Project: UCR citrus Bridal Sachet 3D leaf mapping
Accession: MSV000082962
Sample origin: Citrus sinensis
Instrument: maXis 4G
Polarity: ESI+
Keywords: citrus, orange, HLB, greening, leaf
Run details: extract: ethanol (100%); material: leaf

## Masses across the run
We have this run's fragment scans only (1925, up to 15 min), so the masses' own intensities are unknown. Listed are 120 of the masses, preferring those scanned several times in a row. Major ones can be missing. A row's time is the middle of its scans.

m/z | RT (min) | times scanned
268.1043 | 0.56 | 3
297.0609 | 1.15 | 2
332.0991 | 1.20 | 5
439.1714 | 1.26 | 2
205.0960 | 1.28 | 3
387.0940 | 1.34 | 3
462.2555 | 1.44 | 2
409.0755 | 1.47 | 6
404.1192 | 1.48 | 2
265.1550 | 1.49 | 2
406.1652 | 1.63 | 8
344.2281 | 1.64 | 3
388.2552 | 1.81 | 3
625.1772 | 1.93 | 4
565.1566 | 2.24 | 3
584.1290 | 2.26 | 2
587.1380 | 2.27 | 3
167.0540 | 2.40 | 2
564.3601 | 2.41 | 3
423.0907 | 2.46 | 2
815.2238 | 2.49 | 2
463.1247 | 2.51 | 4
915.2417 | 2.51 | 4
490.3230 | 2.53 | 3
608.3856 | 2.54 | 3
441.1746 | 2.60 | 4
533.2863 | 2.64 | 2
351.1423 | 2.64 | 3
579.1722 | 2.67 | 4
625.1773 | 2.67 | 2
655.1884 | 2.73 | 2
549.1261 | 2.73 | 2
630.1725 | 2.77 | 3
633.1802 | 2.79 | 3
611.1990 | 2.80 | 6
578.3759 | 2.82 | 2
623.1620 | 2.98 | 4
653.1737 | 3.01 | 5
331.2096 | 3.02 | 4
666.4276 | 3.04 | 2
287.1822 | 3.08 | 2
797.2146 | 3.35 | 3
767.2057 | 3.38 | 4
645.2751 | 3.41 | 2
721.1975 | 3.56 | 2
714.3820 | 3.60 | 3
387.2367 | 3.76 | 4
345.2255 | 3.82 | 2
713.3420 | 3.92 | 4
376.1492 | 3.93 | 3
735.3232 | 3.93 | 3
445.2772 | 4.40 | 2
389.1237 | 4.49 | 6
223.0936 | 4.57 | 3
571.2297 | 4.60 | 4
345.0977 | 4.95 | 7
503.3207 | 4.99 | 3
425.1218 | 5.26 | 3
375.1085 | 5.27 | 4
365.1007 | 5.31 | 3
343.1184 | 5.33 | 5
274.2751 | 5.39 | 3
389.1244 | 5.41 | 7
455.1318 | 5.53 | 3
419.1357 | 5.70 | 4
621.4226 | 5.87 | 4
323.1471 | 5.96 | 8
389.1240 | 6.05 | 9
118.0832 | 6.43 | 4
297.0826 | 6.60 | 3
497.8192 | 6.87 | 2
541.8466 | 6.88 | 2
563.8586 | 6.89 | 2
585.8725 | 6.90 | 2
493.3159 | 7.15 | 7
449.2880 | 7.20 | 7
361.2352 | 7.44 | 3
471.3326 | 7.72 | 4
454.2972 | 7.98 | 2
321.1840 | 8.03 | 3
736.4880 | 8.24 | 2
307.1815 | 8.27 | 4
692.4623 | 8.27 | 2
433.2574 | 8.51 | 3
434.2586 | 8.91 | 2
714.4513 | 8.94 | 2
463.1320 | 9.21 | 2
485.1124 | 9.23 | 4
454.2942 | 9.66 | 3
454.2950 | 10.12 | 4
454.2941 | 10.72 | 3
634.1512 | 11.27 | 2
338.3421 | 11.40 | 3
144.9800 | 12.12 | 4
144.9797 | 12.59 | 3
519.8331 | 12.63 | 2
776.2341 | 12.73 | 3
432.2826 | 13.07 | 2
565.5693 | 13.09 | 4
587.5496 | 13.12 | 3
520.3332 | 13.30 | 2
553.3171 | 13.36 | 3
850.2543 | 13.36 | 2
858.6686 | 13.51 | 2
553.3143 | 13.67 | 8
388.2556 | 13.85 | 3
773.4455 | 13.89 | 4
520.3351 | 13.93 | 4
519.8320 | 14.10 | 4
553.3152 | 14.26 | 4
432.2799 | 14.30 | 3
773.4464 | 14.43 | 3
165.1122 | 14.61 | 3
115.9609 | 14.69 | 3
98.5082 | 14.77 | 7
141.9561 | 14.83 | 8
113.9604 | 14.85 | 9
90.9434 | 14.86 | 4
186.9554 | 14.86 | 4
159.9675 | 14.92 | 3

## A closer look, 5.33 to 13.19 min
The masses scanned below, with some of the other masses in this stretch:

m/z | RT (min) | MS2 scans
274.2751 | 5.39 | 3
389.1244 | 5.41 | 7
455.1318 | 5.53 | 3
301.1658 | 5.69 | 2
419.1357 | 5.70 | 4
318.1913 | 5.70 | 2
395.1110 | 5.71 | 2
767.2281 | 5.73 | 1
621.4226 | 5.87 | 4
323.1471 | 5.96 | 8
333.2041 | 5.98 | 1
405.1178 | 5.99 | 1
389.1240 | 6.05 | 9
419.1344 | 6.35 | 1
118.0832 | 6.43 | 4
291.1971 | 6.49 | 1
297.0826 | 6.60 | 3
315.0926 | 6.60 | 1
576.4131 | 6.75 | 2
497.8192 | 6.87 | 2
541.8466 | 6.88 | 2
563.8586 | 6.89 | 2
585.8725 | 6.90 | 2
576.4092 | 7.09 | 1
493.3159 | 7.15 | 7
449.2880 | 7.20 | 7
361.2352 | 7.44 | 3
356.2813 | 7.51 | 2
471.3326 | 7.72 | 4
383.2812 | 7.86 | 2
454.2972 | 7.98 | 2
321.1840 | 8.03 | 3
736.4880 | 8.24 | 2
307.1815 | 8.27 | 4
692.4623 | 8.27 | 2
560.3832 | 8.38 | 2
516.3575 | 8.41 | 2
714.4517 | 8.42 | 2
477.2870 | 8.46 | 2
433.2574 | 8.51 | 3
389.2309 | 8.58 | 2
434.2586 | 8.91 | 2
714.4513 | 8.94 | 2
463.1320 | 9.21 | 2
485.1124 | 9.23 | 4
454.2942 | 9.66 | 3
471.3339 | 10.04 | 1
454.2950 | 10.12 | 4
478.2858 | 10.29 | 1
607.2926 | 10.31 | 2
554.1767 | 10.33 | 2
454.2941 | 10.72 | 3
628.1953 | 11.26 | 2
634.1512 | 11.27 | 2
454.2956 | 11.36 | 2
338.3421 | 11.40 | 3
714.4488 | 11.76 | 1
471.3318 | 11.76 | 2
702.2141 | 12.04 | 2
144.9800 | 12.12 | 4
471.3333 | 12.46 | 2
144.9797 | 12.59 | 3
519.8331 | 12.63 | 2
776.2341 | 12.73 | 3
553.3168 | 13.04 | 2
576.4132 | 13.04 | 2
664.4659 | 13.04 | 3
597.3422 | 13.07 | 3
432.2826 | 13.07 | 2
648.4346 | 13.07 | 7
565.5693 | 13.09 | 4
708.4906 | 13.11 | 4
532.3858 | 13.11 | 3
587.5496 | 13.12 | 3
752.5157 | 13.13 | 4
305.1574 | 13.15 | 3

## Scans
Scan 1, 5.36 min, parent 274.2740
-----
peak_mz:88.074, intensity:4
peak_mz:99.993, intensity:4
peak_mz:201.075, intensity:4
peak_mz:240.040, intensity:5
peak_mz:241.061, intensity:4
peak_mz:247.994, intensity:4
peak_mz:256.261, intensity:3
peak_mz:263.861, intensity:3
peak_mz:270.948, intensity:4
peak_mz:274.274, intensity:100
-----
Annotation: Ion formula probably C16H36NO2+.

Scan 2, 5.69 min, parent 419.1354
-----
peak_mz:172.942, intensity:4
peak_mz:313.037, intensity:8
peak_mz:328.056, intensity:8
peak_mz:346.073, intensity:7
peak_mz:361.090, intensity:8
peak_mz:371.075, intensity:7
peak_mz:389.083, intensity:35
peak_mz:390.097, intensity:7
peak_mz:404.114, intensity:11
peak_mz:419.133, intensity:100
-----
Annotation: [M+H]+ of C21H22O9; a weak lead is COc1ccc(-c2oc3c(OC)c(OC)c(OC)c(O)c3c(=O)c2OC)cc1OC or something close to it. Class: Flavonoids.
Peaks: 361.090 C18H17O8+ loss of C3H6O; 371.075 C19H15O8+; 389.083 C19H17O9+ loss of C2H6; 419.133 precursor

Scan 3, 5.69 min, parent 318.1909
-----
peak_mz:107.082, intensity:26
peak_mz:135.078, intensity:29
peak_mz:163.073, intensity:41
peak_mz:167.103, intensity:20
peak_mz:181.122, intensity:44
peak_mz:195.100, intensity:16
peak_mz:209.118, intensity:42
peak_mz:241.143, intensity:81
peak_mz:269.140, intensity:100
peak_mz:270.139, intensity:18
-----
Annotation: Ion formula C15H28NO6+; adduct and structure open. A better scan would help confirm this.

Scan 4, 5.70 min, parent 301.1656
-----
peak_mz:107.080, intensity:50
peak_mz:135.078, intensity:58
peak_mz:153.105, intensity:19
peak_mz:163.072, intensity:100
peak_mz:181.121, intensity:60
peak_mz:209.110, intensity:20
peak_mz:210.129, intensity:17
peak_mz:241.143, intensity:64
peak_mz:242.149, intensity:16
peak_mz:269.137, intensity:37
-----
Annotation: Ion formula C15H25O6+; adduct and structure open. A better scan would help confirm this. Much of the strong signal is not assigned to this ion.

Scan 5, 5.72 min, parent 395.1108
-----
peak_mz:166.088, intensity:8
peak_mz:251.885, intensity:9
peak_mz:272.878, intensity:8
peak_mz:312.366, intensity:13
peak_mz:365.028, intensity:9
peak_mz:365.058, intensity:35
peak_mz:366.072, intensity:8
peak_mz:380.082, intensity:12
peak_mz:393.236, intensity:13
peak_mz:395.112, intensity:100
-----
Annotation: Ion formula C20H20NaO7+; adduct and structure open. A better scan would help confirm this.

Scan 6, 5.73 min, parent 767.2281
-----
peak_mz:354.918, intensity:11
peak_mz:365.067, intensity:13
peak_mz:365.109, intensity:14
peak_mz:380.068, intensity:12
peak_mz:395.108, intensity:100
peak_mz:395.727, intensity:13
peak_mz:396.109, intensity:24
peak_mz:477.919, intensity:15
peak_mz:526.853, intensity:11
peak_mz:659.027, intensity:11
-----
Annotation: Ion formula C40H40NaO14+; adduct and structure open. A better scan would help confirm this.
Peaks: 365.109 C14H21O11+

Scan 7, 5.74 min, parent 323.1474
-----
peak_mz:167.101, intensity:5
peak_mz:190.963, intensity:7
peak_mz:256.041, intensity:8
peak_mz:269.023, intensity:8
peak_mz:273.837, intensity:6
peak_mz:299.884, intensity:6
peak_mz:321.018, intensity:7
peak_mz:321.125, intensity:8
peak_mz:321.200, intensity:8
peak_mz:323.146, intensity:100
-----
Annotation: Ion formula C15H24NaO6+; adduct and structure open. This ion alone may not settle the call.

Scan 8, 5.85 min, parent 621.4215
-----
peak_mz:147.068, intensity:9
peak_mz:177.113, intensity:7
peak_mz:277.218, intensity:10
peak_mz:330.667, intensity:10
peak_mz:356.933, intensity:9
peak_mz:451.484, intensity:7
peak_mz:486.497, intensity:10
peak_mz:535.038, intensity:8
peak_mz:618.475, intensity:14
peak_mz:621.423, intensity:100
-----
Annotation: Ion formula probably C30H62NaO11+. This ion alone may not settle the call.

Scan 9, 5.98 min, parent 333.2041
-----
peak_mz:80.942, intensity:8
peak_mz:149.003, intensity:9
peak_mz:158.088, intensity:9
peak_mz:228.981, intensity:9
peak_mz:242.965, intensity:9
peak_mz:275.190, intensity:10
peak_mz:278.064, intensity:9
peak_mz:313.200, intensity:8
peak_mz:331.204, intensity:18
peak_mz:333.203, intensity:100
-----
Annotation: Ion formula probably C20H29O4+. A better scan would help confirm this.

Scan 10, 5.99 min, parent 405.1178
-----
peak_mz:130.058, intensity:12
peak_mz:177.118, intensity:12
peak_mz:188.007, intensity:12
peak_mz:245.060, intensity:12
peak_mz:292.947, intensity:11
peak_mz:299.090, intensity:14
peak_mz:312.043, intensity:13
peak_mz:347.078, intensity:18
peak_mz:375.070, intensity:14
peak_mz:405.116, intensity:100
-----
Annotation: Ion formula C20H21O9+; adduct and structure open. A better scan would help confirm this.

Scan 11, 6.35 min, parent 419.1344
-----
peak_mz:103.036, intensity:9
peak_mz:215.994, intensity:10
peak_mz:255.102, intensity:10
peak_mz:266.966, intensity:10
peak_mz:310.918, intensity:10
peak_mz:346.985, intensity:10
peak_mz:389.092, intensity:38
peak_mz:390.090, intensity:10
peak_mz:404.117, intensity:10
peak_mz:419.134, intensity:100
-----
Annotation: Ion formula C21H23O9+; adduct and structure open. A better scan would help confirm this.

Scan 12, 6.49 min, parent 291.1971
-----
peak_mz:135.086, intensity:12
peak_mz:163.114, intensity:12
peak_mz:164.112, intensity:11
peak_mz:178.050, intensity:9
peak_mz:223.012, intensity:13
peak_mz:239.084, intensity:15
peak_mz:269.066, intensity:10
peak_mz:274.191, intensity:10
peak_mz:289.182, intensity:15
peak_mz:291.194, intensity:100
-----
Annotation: Ion formula probably C18H27O3+. A better scan would help confirm this.

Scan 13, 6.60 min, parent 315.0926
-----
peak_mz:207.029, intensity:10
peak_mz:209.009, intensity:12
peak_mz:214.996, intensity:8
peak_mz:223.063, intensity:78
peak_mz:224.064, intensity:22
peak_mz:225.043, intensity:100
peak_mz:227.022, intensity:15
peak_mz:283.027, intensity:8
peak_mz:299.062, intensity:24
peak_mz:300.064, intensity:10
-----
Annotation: Reads as siloxane background ion.

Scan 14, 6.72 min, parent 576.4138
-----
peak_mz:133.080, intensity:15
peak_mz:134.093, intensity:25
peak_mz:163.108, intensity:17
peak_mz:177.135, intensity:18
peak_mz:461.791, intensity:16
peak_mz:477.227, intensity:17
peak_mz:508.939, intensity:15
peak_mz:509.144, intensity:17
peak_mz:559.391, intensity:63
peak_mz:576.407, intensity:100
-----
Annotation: Ion formula probably C30H58NO9+. A better scan would help confirm this. Much of the strong signal is not assigned to this ion.

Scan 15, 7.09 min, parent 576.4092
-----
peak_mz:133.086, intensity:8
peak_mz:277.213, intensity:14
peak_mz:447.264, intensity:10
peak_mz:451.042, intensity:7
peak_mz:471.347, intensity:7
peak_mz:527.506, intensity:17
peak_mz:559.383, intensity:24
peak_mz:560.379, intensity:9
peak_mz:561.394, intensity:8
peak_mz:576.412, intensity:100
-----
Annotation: Ion formula C30H58NO9+; adduct and structure open. A better scan would help confirm this.

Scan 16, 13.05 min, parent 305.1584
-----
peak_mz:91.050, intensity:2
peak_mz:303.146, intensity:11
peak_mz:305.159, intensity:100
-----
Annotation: Ion formula probably C14H25O7+. Possibly formed in the source.

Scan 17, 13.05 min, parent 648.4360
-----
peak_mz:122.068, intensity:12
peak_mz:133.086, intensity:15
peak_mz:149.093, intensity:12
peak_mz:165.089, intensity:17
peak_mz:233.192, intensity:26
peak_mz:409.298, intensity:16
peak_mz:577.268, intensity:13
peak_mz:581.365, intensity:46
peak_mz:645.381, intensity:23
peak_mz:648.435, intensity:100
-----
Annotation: Ion formula probably C34H63O11+. What was isolated is the M+1 isotope of that ion.

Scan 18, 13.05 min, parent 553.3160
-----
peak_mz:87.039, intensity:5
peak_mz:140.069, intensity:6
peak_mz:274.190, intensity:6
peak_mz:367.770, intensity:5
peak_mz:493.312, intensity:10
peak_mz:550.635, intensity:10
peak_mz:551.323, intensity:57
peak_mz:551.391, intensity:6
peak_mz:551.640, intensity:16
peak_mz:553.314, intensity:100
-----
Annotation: Ion formula C28H50KO8+; adduct and structure open. This ion alone may not settle the call.

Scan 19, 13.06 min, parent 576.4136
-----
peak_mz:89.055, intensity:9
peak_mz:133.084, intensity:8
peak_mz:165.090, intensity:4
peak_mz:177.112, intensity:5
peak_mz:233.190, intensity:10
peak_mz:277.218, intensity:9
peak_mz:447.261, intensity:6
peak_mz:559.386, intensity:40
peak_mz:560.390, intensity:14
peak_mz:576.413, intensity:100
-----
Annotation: [M+NH4]+ of C30H54O9, probably Anapoe-X-114, CC(C)(C)CC(C)(C)c1ccc(OCCOCCOCCOCCOCCOCCOCCOCCO)cc1. Class: Benzene and substituted derivatives.
Candidates for C30H54O9 [M+NH4]+, with the chance of each: Anapoe-X-114, CC(C)(C)CC(C)(C)c1ccc(OCCOCCOCCOCCOCCOCCOCCOCCO)cc1 (0.75); CCCCCCCCc1ccc(OCCOCCOCCOCCOCCOCCOCCOCCO)cc1 (0.04); none of these (0.21)
Peaks: 165.090 C10H13O2+; 177.112 C8H17O4+ from *CCOCCOCCOCCO; 233.190 C16H25O+ from *CCOc1ccc(C(C)(C)CC(C)(C)C)cc1; 277.218 C18H29O2+ from *CCOCCOc1ccc(C(C)(C)CC(C)(C)C)cc1; 447.261 C22H39O9+ from *c1ccc(OCCOCCOCCOCCOCCOCCOCCOCCO)cc1; 559.386 C30H55O9+ loss of NH3; 576.413 precursor

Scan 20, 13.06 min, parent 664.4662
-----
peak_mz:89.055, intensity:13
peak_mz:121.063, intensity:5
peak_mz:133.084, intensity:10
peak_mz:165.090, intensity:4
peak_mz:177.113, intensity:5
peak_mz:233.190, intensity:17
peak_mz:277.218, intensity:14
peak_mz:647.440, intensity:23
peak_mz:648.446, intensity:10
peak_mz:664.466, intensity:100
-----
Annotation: Tentatively Oxtoxynol-10, CC(C)(C)CC(C)(C)c1ccc(OCCOCCOCCOCCOCCOCCOCCOCCOCCOCCO)cc1 (C34H62O11, [M+NH4]+).
Candidates for C34H62O11 [M+NH4]+, with the chance of each: Oxtoxynol-10, CC(C)(C)CC(C)(C)c1ccc(OCCOCCOCCOCCOCCOCCOCCOCCOCCOCCO)cc1 (0.59); CCCCCCCCc1ccc(OCCOCCOCCOCCOCCOCCOCCOCCOCCOCCO)cc1 (0.10); CCCCCC(C)(C)c1ccc(OCCOCCOCCOCCOCCOCCOCCOCCOCCOCCO)cc1 (0.04); none of these (0.27)
Peaks: 121.063 C8H9O+; 165.090 C10H13O2+; 177.113 C8H17O4+; 233.190 C16H25O+; 277.218 C18H29O2+; 647.440 C34H63O11+ loss of NH3; 664.466 precursor

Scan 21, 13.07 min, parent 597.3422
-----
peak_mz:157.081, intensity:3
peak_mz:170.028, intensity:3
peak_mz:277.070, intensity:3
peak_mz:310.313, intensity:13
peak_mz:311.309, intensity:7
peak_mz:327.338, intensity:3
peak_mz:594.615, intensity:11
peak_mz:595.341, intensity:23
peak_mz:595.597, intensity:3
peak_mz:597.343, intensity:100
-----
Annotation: Ion formula C30H54KO9+; adduct and structure open. This ion alone may not settle the call.

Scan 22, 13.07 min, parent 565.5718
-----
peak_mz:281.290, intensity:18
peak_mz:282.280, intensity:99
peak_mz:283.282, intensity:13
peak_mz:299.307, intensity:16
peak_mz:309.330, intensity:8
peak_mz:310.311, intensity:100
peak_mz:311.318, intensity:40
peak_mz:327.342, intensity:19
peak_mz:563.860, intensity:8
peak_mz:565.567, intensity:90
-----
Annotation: [M+H]+ of C36H72N2O2; probably N-[2-(hexadecanoylamino)ethyl]octadecanamide, CCCCCCCCCCCCCCCCCC(=O)NCCNC(=O)CCCCCCCCCCCCCCC or a near isomer. Class: Fatty Acyls. A better scan would help confirm this.
Peaks: 282.280 C18H36NO+; 299.307 C18H39N2O+; 310.311 C20H40NO+; 565.567 precursor

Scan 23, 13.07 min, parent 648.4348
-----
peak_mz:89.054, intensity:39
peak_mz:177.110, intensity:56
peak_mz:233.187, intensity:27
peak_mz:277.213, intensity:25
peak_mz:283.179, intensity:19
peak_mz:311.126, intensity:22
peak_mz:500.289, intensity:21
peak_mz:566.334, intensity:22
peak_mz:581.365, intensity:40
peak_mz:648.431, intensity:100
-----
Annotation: Ion formula probably C34H63O11+. What was isolated is the M+1 isotope of that ion.

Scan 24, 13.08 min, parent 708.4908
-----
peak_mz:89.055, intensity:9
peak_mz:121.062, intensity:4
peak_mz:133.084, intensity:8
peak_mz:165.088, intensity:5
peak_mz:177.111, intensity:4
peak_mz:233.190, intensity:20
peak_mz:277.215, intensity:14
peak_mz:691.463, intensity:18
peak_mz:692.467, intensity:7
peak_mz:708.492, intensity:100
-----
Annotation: Tentatively Octoxynol-11, CC(C)(C)CC(C)(C)c1ccc(OCCOCCOCCOCCOCCOCCOCCOCCOCCOCCOCCO)cc1 (C36H66O12, [M+NH4]+).
Candidates for C36H66O12 [M+NH4]+, with the chance of each: Octoxynol-11, CC(C)(C)CC(C)(C)c1ccc(OCCOCCOCCOCCOCCOCCOCCOCCOCCOCCOCCO)cc1 (0.51); CCCCCCCCc1ccc(OCCOCCOCCOCCOCCOCCOCCOCCOCCOCCOCCO)cc1 (0.11); none of these (0.38)
Peaks: 177.111 C8H17O4+; 233.190 C16H25O+; 277.215 C18H29O2+; 691.463 C36H67O12+ loss of NH3; 708.492 precursor

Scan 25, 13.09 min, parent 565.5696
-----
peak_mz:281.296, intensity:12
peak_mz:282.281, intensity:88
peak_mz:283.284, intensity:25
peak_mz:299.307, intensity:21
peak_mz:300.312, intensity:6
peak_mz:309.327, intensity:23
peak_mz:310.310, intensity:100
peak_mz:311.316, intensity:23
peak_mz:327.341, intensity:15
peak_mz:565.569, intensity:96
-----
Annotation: [M+H]+ of C36H72N2O2; probably N-[2-(hexadecanoylamino)ethyl]octadecanamide, CCCCCCCCCCCCCCCCCC(=O)NCCNC(=O)CCCCCCCCCCCCCCC or a near isomer.
Peaks: 281.296 C18H37N2+; 282.281 C18H36NO+; 299.307 C18H39N2O+; 309.327 C20H41N2+; 310.310 C20H40NO+; 565.569 precursor

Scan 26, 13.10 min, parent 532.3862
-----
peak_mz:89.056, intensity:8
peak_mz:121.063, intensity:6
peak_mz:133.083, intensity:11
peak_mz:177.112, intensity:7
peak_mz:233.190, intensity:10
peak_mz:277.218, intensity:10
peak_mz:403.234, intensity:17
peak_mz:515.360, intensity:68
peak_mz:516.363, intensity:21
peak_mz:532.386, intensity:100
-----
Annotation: [M+NH4]+ of C28H50O8, probably CC(C)(C)CC(C)(C)c1ccc(OCCOCCOCCOCCOCCOCCOCCO)cc1. Class: Benzene and substituted derivatives.
Candidates for C28H50O8 [M+NH4]+, with the chance of each: CC(C)(C)CC(C)(C)c1ccc(OCCOCCOCCOCCOCCOCCOCCO)cc1 (0.76); CCCCCC(C)(C)c1ccc(OCCOCCOCCOCCOCCOCCOCCO)cc1 (0.04); none of these (0.20)
Peaks: 233.190 C16H25O+ from *CCOc1ccc(C(C)(C)CC(C)(C)C)cc1; 277.218 C18H29O2+ from *CCOCCOc1ccc(C(C)(C)CC(C)(C)C)cc1; 403.234 C20H35O8+ from *c1ccc(OCCOCCOCCOCCOCCOCCOCCO)cc1; 515.360 C28H51O8+ loss of NH3; 532.386 precursor

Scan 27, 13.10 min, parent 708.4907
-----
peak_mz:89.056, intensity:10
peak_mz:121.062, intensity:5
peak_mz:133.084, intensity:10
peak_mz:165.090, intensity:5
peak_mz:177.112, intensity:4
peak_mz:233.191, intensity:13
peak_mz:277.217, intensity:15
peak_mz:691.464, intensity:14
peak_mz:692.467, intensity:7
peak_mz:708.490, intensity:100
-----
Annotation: Tentatively Octoxynol-11, CC(C)(C)CC(C)(C)c1ccc(OCCOCCOCCOCCOCCOCCOCCOCCOCCOCCOCCO)cc1 (C36H66O12, [M+NH4]+).
Candidates for C36H66O12 [M+NH4]+, with the chance of each: Octoxynol-11, CC(C)(C)CC(C)(C)c1ccc(OCCOCCOCCOCCOCCOCCOCCOCCOCCOCCOCCO)cc1 (0.51); CCCCCCCCc1ccc(OCCOCCOCCOCCOCCOCCOCCOCCOCCOCCOCCO)cc1 (0.11); none of these (0.38)
Peaks: 165.090 C10H13O2+; 177.112 C8H17O4+; 233.191 C16H25O+; 277.217 C18H29O2+; 691.464 C36H67O12+ loss of NH3; 708.490 precursor

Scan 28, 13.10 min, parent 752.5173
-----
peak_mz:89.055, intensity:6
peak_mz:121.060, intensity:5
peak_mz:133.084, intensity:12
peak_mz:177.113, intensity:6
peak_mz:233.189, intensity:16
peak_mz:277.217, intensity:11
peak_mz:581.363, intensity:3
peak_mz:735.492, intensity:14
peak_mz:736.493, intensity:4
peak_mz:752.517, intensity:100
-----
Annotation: [M+NH4]+ of C38H70O13; a weak lead is CC(C)(C)CC(C)(C)c1ccc(OCCOCCOCCOCCOCCOCCOCCOCCOCCOCCOCCOCCO)cc1 or something close to it.
Candidates for C38H70O13 [M+NH4]+, with the chance of each: CC(C)(C)CC(C)(C)c1ccc(OCCOCCOCCOCCOCCOCCOCCOCCOCCOCCOCCOCCO)cc1 (0.45); CCCCCCCCc1ccc(OCCOCCOCCOCCOCCOCCOCCOCCOCCOCCOCCOCCO)cc1 (0.12); none of these (0.43)
Peaks: 177.113 C8H17O4+; 233.189 C16H25O+; 277.217 C18H29O2+; 735.492 C38H71O13+ loss of NH3; 752.517 precursor

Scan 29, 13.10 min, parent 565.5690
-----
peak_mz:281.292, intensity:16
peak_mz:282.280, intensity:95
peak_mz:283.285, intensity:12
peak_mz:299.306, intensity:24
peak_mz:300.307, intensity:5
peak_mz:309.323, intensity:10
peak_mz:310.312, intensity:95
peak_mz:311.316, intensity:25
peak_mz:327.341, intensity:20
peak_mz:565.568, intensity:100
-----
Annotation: [M+H]+ of C36H72N2O2; probably N-[2-(hexadecanoylamino)ethyl]octadecanamide, CCCCCCCCCCCCCCCCCC(=O)NCCNC(=O)CCCCCCCCCCCCCCC or a near isomer. Class: Fatty Acyls.
Peaks: 281.292 C18H37N2+; 282.280 C18H36NO+; 299.306 C18H39N2O+; 309.323 C20H41N2+; 310.312 C20H40NO+; 565.568 precursor

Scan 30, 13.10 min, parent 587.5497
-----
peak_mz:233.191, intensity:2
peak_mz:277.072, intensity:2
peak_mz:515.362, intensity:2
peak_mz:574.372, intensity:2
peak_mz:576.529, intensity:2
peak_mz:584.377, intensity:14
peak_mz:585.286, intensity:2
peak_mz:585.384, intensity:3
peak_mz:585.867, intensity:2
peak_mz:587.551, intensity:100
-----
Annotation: Elutes with scan 22, and together they fit one molecule, C36H72N2O2, as [M+H]+ there and [M+Na]+ here. That would make the ion C36H72N2NaO2+.

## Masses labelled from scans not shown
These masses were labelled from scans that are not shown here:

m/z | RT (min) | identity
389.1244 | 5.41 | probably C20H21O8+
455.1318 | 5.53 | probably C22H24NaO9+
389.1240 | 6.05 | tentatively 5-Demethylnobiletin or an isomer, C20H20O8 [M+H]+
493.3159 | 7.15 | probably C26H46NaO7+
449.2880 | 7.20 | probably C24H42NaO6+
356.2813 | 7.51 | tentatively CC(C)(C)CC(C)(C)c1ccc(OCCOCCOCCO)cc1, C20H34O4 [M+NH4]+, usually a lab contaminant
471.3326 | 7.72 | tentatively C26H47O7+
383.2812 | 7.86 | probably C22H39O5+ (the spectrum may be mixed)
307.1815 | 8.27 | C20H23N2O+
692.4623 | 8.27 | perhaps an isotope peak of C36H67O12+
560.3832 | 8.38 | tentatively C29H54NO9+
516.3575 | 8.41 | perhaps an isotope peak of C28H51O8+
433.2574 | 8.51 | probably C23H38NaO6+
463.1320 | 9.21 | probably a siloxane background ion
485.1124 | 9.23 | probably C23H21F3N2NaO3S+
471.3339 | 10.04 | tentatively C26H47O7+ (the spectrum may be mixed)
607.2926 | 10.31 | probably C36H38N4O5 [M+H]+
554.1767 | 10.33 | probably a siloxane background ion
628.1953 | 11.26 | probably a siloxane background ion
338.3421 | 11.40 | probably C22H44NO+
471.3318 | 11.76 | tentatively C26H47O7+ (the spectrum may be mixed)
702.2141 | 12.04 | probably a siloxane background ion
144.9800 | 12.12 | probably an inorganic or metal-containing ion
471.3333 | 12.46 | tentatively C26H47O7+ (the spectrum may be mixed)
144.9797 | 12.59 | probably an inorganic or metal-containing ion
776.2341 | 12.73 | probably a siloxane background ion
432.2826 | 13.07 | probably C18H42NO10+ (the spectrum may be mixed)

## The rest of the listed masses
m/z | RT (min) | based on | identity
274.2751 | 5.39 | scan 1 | tentatively C16H36NO2+
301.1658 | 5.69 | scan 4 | probably C15H25O6+ (the spectrum may be mixed)
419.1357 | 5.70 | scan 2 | tentatively COc1ccc(-c2oc3c(OC)c(OC)c(OC)c(O)c3c(=O)c2OC)cc1OC or an isomer, C21H22O9 [M+H]+
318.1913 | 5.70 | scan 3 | probably C15H28NO6+
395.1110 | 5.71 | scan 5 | probably C20H20NaO7+
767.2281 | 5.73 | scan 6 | probably C40H40NaO14+
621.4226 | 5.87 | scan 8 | tentatively C30H62NaO11+
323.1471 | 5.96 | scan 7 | probably C15H24NaO6+
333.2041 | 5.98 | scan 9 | tentatively C20H29O4+
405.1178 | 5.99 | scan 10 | probably C20H21O9+
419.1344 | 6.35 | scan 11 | probably C21H23O9+
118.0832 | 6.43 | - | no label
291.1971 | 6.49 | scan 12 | tentatively C18H27O3+
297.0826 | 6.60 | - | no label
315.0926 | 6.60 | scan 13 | probably a siloxane background ion
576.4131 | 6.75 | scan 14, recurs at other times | tentatively C30H58NO9+ (the spectrum may be mixed) (perhaps background, or a peak's tail)
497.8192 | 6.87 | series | likely an ethoxylated polymer, one of a series 44.026 Da apart in neutral mass
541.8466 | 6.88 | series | likely an ethoxylated polymer, one of a series 44.026 Da apart in neutral mass
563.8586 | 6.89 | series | likely an ethoxylated polymer, one of a series 44.026 Da apart in neutral mass
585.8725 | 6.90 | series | likely an ethoxylated polymer, one of a series 44.026 Da apart in neutral mass
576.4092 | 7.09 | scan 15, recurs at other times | probably C30H58NO9+ (perhaps background, or a peak's tail)
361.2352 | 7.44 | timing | probably [M+Na]+ of the molecule that gives 356.2813 (tentatively CC(C)(C)CC(C)(C)c1ccc(OCCOCCOCCO)cc1), usually a lab contaminant
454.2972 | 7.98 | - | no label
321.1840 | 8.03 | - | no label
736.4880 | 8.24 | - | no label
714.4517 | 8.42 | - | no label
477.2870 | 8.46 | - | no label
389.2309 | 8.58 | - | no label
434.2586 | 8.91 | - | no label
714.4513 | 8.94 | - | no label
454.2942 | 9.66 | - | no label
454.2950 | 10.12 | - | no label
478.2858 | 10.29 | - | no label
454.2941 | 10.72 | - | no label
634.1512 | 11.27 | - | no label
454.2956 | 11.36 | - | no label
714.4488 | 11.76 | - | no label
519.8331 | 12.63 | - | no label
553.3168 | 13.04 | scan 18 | probably C28H50KO8+
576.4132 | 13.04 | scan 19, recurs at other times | likely Anapoe-X-114, C30H54O9 [M+NH4]+, usually a lab contaminant (perhaps background, or a peak's tail)
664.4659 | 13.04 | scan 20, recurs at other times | tentatively Oxtoxynol-10, C34H62O11 [M+NH4]+, usually a lab contaminant (perhaps background, or a peak's tail)
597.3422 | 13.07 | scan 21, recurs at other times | probably C30H54KO9+ (perhaps background, or a peak's tail)
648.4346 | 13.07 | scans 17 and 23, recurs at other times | perhaps an isotope peak of C34H63O11+ (perhaps background, or a peak's tail)
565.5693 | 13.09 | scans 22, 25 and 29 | likely N-[2-(hexadecanoylamino)ethyl]octadecanamide or an isomer, C36H72N2O2 [M+H]+, usually a lab contaminant
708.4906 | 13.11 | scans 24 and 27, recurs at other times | tentatively Octoxynol-11, C36H66O12 [M+NH4]+, usually a lab contaminant (perhaps background, or a peak's tail)
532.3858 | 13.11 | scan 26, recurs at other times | likely CC(C)(C)CC(C)(C)c1ccc(OCCOCCOCCOCCOCCOCCOCCO)cc1, C28H50O8 [M+NH4]+, usually a lab contaminant (perhaps background, or a peak's tail)
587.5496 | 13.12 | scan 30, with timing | probably [M+Na]+ of the molecule that gives 565.5693 (likely N-[2-(hexadecanoylamino)ethyl]octadecanamide or an isomer), usually a lab contaminant
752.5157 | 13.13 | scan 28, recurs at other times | tentatively CC(C)(C)CC(C)(C)c1ccc(OCCOCCOCCOCCOCCOCCOCCOCCOCCOCCOCCOCCO)cc1 or an isomer, C38H70O13 [M+NH4]+, usually a lab contaminant (perhaps background, or a peak's tail)
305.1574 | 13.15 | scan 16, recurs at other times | tentatively C14H25O7+ (perhaps background, or a peak's tail)

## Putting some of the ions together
- At 7.51 min, 2 masses probably come from one molecule, tentatively CC(C)(C)CC(C)(C)c1ccc(OCCOCCOCCO)cc1 (C20H34O4), usually a lab contaminant: 356.2813 [M+NH4]+ and 361.2352 [M+Na]+.
- At 13.09 min, 2 masses probably come from one molecule, likely N-[2-(hexadecanoylamino)ethyl]octadecanamide or an isomer (C36H72N2O2), usually a lab contaminant: 565.5693 [M+H]+ and 587.5496 [M+Na]+.